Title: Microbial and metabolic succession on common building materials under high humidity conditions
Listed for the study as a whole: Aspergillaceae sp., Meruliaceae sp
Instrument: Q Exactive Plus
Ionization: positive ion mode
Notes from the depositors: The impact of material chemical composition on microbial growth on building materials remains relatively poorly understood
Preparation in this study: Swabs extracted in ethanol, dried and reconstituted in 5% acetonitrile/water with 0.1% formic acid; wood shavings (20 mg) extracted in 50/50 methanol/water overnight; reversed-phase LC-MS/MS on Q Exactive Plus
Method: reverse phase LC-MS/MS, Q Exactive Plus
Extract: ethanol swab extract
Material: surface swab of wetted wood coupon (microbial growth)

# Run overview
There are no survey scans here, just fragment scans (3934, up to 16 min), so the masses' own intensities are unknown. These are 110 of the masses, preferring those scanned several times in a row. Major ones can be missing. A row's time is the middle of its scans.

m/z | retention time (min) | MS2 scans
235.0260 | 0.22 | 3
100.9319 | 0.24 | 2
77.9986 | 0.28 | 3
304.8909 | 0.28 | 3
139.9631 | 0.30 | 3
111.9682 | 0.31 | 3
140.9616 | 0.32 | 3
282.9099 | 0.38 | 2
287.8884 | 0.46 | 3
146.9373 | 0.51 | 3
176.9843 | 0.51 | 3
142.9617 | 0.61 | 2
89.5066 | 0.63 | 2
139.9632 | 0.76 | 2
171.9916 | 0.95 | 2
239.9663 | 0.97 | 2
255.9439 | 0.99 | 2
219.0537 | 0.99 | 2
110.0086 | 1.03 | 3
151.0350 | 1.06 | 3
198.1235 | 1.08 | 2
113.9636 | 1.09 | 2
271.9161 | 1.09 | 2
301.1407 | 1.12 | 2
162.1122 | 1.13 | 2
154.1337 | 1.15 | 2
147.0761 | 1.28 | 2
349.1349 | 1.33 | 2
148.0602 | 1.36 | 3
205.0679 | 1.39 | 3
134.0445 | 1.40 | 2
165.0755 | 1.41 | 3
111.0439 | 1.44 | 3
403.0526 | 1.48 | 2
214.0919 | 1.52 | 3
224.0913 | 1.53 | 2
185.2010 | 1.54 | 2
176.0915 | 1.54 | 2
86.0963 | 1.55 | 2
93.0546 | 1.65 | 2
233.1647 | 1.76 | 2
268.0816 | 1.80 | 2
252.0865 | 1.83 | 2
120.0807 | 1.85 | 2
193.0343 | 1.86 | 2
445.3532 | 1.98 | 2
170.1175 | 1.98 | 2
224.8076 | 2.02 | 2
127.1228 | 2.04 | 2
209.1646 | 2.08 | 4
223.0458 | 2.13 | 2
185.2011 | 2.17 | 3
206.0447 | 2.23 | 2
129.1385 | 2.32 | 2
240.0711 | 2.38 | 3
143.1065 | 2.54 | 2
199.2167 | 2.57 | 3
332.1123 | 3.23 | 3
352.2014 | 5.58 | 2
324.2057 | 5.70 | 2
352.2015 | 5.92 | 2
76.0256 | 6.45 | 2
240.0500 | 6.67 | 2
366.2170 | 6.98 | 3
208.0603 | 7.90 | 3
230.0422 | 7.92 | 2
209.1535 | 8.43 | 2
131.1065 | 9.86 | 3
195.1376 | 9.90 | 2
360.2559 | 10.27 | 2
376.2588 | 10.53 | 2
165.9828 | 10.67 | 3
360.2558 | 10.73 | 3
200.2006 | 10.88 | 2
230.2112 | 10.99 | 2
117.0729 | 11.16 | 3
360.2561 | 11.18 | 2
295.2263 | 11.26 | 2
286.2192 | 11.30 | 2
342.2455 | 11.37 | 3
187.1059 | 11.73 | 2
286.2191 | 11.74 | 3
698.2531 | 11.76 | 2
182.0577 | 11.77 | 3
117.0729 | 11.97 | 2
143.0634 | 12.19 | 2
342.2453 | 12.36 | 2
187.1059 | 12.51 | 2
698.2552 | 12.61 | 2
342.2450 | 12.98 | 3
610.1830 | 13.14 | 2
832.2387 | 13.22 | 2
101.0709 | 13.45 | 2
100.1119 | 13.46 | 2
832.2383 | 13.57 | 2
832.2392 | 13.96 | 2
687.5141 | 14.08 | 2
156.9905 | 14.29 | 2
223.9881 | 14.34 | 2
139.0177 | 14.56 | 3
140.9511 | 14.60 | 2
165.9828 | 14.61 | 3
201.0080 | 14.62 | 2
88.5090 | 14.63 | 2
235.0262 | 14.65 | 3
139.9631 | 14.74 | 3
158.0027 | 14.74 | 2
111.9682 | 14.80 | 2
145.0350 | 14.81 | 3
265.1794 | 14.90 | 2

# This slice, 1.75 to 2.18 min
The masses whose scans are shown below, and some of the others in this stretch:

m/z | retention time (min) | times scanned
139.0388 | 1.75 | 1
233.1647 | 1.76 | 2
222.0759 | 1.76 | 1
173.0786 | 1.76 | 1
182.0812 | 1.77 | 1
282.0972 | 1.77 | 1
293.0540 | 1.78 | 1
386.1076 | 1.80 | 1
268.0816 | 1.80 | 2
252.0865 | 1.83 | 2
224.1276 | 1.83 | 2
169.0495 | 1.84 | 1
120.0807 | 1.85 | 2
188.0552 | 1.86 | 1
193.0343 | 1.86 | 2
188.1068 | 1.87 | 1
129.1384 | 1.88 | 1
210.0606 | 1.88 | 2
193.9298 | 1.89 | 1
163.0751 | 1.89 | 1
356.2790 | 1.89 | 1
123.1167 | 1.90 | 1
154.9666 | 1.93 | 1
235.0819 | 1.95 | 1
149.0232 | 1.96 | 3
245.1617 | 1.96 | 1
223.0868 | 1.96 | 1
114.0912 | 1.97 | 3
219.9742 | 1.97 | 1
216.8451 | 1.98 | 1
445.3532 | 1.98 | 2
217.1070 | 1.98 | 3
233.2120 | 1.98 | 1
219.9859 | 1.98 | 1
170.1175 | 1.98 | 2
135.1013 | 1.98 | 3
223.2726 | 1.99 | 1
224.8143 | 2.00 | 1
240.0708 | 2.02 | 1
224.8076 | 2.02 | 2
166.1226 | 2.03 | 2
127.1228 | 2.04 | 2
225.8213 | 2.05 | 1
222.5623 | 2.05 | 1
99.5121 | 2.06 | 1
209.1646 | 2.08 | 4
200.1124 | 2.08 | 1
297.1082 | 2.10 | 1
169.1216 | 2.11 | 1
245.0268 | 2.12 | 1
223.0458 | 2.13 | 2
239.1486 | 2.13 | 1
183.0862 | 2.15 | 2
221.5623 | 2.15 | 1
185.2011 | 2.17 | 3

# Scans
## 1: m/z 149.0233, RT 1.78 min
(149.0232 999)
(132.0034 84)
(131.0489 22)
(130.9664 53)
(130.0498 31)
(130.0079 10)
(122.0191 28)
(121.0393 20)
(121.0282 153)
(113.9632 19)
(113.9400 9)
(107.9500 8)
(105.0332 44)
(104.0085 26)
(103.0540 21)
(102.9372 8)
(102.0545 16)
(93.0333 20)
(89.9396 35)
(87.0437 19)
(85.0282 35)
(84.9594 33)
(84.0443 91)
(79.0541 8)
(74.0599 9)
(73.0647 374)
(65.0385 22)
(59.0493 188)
Ion formula C8H5O3+; adduct and structure open. A better scan would help confirm this.

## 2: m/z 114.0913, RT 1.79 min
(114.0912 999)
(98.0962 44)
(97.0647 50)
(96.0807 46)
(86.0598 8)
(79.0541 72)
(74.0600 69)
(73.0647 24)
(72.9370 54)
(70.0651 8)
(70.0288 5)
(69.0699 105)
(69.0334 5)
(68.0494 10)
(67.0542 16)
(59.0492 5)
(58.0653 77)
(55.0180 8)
Ion formula C6H12NO+; adduct and structure open. Estimated probability 1.00.
Peak assignments:
114.0912 C6H12NO+ precursor
97.0647 C6H9O+ (NH3 lost)
96.0807 C6H10N+ (H2O lost)
86.0598 C4H8NO+ (C2H4 lost)
79.0541 C6H7+ (H2O + NH3 lost)
74.0600 C3H8NO+ (C3H4 lost)
73.0647 C4H9O+ (C2H3N lost)
70.0651 C4H8N+ (C2H4O lost)
70.0288 C3H4NO+ (C3H8 lost)
69.0699 C5H9+ (CH3NO lost)
69.0334 C4H5O+ (C2H7N lost)
68.0494 C4H6N+ (C2H6O lost)
67.0542 C5H7+ (CH5NO lost)
59.0492 C3H7O+ (C3H5N lost)
58.0653 C3H8N+ (C3H4O lost)
55.0180 C3H3O+ (C3H9N lost)

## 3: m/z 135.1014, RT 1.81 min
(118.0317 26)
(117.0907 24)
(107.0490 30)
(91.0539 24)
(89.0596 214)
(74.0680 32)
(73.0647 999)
[M+H]+ of C6H14O3, probably 2-(2-Ethoxyethoxy)ethanol, CCOCCOCCO. Estimated probability 0.80. Class: Organooxygen compounds.
Peak assignments:
89.0596 C4H9O2+ (C2H6O lost)
73.0647 C4H9O+ from *CCOCC
Chance of each structure for C6H14O3 [M+H]+:
0.80 2-(2-Ethoxyethoxy)ethanol, CCOCCOCCO
0.20 something else

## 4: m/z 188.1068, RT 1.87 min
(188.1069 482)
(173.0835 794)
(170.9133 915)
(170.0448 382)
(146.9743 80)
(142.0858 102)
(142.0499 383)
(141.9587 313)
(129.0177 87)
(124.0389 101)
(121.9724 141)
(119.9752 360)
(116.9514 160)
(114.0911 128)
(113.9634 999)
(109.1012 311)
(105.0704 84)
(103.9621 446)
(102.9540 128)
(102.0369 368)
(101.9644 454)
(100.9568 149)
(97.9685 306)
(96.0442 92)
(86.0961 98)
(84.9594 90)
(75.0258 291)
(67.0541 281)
Small ions: 109.1012 C8H13+, 96.0442 C5H6NO+, 67.0541 C5H7+.

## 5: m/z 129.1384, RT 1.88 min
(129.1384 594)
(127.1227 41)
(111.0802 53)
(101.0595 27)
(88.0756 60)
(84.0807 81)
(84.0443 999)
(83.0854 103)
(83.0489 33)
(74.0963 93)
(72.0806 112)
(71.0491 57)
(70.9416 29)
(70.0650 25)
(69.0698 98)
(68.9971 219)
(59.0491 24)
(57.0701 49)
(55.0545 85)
Best ion formula, uncertain: C7H17N2+. Some main peaks are unassigned, so the spectrum may be mixed.

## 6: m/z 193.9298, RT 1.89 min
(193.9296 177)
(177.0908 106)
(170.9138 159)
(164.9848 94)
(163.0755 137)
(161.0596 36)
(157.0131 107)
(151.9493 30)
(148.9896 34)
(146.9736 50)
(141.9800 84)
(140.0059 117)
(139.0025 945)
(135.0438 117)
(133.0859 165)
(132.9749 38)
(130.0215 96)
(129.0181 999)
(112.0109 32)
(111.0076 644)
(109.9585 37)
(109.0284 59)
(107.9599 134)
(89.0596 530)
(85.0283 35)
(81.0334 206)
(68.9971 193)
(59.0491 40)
Unassigned.

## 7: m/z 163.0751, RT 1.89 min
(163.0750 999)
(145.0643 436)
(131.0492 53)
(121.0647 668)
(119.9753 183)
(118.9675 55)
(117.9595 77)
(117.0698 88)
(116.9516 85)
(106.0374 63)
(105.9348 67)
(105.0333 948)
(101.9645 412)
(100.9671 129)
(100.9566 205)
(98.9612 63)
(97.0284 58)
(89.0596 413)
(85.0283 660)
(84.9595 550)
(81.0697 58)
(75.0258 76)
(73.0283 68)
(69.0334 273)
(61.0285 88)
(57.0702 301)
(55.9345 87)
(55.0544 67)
Ion formula C10H11O2+; adduct and structure open. Estimated probability 1.00.
Peak assignments:
163.0750 C10H11O2+ precursor
145.0643 C10H9O+ (H2O lost)
131.0492 C9H7O+ (CH4O lost)
121.0647 C8H9O+ (C2H2O lost)
117.0698 C9H9+ (CH2O2 lost)
105.0333 C7H5O+ (C3H6O lost)
97.0284 C5H5O2+ (C5H6 lost)
85.0283 C4H5O2+ (C6H6 lost)
81.0697 C6H9+ (C4H2O2 lost)
73.0283 C3H5O2+ (C7H6 lost)
69.0334 C4H5O+ (C6H6O lost)
61.0285 C2H5O2+
55.0544 C4H7+

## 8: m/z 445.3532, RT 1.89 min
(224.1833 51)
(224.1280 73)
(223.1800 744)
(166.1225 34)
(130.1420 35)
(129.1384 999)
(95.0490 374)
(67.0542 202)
Ion formula C26H45N4O2+; adduct and structure open. Estimated probability 0.98.
Peak assignments:
223.1800 C13H23N2O+
129.1384 C7H17N2+
95.0490 C6H7O+
67.0542 C5H7+

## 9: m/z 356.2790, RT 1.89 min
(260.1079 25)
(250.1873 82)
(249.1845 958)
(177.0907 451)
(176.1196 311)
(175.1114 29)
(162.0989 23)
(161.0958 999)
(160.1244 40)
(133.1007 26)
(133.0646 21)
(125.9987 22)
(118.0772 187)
[M+NH4]+ of C20H34O4; best candidate, uncertain: 1,4-bis(2-tert-butylperoxypropan-2-yl)benzene, CC(C)(C)OOC(C)(C)c1ccc(C(C)(C)OOC(C)(C)C)cc1. Estimated probability 0.57.
Peak assignments:
177.0907 C11H13O2+
176.1196 C12H16O+•
161.0958 C11H13O+
118.0772 C9H10+•
Chance of each structure for C20H34O4 [M+NH4]+:
0.57 1,4-bis(2-tert-butylperoxypropan-2-yl)benzene, CC(C)(C)OOC(C)(C)c1ccc(C(C)(C)OOC(C)(C)C)cc1
0.43 something else

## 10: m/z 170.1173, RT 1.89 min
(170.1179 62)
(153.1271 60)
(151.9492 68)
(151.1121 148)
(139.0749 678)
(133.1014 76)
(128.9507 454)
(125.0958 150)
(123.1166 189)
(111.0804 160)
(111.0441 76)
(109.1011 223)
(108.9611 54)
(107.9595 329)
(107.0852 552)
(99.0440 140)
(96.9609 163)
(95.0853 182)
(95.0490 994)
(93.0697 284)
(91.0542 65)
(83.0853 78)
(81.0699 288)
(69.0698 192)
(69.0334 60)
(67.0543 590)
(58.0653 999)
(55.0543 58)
Likely formula C9H15NO2 ([M+H]+, ion C9H16NO2+). Estimated probability 0.82.
Peak assignments:
170.1179 C9H16NO2+ precursor
139.0749 C8H11O2+ (CH5N lost)
125.0958 C8H13O+ (CH3NO lost)
111.0804 C7H11O+ (C2H5NO lost)
111.0441 C6H7O2+ (C3H9N lost)
109.1011 C8H13+ (CH3NO2 lost)
107.0852 C8H11+ (CH5NO2 lost)
99.0440 C5H7O2+ (C4H9N lost)
95.0853 C7H11+ (C2H5NO2 lost)
95.0490 C6H7O+ (C3H9NO lost)
93.0697 C7H9+ (C2H7NO2 lost)
91.0542 C7H7+
83.0853 C6H11+ (C3H5NO2 lost)
81.0699 C6H9+ (C3H7NO2 lost)
69.0698 C5H9+
69.0334 C4H5O+
67.0543 C5H7+
58.0653 C3H8N+
55.0543 C4H7+

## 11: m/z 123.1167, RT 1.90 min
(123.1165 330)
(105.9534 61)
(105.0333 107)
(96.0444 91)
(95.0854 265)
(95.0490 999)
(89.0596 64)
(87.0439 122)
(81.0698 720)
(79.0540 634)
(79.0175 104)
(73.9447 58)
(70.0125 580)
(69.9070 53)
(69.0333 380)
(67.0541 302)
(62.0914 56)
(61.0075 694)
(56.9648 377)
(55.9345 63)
Best ion formula, uncertain: C9H15+. May be an in-source fragment.

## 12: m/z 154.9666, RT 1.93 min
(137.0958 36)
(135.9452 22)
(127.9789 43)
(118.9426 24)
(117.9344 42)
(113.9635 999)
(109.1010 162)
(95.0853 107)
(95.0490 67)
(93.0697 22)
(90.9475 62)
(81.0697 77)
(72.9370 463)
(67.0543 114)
Likely inorganic or metal-containing ion. Estimated probability 0.80.

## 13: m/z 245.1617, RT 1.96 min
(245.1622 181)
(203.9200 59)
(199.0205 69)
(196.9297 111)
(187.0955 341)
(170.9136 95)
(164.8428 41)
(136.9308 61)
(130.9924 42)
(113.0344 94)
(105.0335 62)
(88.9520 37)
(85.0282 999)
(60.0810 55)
Best ion formula, uncertain: C13H22N2NaO+. Another ion of the same compound would help confirm this. Some main peaks are unassigned, so the spectrum may be mixed.

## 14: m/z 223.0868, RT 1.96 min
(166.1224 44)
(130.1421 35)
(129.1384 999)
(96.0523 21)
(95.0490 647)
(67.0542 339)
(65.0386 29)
Small ions: 95.0490 C6H7O+, 67.0542 C5H7+.

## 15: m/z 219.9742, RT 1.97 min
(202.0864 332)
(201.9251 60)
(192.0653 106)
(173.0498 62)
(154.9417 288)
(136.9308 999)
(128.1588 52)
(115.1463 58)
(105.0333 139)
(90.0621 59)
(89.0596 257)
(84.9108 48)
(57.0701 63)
No confident match or formula.

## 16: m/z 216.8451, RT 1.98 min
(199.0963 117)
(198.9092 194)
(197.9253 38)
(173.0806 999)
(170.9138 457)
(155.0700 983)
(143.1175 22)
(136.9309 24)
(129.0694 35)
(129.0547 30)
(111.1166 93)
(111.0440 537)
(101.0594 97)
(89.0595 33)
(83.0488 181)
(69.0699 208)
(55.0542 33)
Not annotated.

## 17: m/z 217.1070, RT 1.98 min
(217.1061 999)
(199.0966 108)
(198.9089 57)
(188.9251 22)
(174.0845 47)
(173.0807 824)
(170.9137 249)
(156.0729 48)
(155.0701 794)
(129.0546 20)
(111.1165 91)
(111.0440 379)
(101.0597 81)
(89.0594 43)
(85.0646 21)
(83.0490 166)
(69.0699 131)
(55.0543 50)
Ion formula C10H17O5+; adduct and structure open. Estimated probability 0.99.
Peak assignments:
217.1061 C10H17O5+ precursor
199.0966 C10H15O4+ (H2O lost)
173.0807 C8H13O4+ (C2H4O lost)
155.0701 C8H11O3+ (C2H6O2 lost)
111.1165 C8H15+
111.0440 C6H7O2+
101.0597 C5H9O2+
89.0594 C4H9O2+
83.0490 C5H7O+
69.0699 C5H9+
55.0543 C4H7+

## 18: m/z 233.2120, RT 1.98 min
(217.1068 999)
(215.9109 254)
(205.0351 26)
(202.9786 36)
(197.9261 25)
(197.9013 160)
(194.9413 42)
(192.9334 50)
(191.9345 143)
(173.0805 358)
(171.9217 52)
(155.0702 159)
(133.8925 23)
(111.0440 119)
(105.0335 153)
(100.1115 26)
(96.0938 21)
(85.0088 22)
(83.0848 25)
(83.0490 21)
Not annotated.

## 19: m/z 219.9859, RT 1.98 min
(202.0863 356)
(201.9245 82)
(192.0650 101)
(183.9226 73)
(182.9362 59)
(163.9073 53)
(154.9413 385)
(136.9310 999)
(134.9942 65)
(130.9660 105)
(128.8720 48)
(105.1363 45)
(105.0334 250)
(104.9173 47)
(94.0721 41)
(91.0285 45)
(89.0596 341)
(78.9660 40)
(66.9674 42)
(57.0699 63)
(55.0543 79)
Not annotated.

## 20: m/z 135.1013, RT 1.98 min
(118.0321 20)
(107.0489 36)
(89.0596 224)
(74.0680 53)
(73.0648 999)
Ion formula C6H15O3+; adduct and structure open. Estimated probability 1.00. Class: Organooxygen compounds.
Peak assignments:
89.0596 C4H9O2+ (C2H6O lost)
73.0648 C4H9O+ (C2H6O2 lost)

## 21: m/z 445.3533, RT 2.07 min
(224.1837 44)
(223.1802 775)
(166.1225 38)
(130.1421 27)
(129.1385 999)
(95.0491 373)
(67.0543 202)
Ion formula C26H45N4O2+; adduct and structure open. Estimated probability 0.98.
Peak assignments:
223.1802 C13H23N2O+
129.1385 C7H17N2+
95.0491 C6H7O+
67.0543 C5H7+

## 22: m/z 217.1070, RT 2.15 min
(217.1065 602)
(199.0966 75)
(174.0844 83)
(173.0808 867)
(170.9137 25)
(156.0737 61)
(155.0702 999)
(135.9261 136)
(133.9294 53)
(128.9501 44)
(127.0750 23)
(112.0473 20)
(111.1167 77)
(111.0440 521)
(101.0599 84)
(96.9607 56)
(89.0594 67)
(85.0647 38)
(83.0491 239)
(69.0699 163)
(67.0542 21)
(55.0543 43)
Ion formula C10H17O5+; adduct and structure open. Estimated probability 0.99.
Peak assignments:
217.1065 C10H17O5+ precursor
199.0966 C10H15O4+ (H2O lost)
173.0808 C8H13O4+ (C2H4O lost)
155.0702 C8H11O3+ (C2H6O2 lost)
111.1167 C8H15+
111.0440 C6H7O2+
101.0599 C5H9O2+
89.0594 C4H9O2+
83.0491 C5H7O+
69.0699 C5H9+
55.0543 C4H7+

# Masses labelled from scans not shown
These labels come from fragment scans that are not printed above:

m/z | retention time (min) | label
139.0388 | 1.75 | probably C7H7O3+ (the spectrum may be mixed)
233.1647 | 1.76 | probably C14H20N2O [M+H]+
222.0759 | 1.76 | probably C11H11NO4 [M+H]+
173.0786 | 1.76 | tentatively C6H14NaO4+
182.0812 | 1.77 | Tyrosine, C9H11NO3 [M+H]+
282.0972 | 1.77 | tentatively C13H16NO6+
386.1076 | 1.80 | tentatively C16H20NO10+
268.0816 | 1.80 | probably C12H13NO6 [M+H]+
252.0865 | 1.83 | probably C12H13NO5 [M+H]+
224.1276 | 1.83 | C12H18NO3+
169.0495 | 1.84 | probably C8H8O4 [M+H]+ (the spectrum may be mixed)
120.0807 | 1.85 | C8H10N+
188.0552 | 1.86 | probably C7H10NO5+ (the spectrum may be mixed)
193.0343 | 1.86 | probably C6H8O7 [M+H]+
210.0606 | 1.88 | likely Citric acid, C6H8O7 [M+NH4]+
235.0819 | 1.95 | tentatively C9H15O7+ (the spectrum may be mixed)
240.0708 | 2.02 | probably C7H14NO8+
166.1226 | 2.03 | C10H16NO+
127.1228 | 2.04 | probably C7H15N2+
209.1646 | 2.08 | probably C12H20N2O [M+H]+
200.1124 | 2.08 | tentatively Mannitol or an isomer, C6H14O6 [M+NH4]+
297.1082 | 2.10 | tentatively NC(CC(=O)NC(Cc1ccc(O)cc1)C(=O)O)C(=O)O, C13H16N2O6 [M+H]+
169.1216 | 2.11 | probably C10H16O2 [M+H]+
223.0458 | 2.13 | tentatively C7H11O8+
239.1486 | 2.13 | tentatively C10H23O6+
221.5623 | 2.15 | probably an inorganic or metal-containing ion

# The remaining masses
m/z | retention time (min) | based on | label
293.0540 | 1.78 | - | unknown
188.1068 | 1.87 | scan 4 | unknown
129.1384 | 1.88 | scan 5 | tentatively C7H17N2+ (the spectrum may be mixed)
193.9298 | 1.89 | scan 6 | unknown
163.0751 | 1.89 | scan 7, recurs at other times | C10H11O2+ (perhaps background, or a peak's tail)
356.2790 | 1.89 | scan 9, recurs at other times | tentatively 1,4-bis(2-tert-butylperoxypropan-2-yl)benzene, C20H34O4 [M+NH4]+, usually a lab contaminant (perhaps background, or a peak's tail)
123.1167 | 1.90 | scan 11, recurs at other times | tentatively C9H15+ (perhaps background, or a peak's tail)
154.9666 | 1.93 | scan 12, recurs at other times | probably an inorganic or metal-containing ion (perhaps background, or a peak's tail)
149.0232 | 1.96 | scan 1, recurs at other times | probably C8H5O3+ (perhaps background, or a peak's tail)
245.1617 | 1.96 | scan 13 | tentatively C13H22N2NaO+ (the spectrum may be mixed)
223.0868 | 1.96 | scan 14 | unknown
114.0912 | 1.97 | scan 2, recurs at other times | C6H12NO+ (perhaps background, or a peak's tail)
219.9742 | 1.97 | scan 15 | unknown
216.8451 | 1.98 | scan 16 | unknown
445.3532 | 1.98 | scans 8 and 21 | C26H45N4O2+
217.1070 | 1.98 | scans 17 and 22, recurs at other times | C10H17O5+ (perhaps background, or a peak's tail)
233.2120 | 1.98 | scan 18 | unknown
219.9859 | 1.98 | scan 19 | unknown
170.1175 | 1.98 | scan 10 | probably C9H15NO2 [M+H]+
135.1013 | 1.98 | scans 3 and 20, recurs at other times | likely 2-(2-Ethoxyethoxy)ethanol, C6H14O3 [M+H]+, usually a lab contaminant (perhaps background, or a peak's tail)
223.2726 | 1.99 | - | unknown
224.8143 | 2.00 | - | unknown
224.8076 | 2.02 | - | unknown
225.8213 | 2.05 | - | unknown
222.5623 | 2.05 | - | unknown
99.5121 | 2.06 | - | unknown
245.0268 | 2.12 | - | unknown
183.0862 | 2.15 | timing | probably [M+H]+ of the molecule that gives 200.1124 (tentatively Mannitol or an isomer)
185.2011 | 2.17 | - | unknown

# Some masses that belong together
- At 2.08 min, 2 masses probably come from one molecule, tentatively Mannitol or an isomer (C6H14O6): 200.1124 [M+NH4]+ and 183.0862 [M+H]+.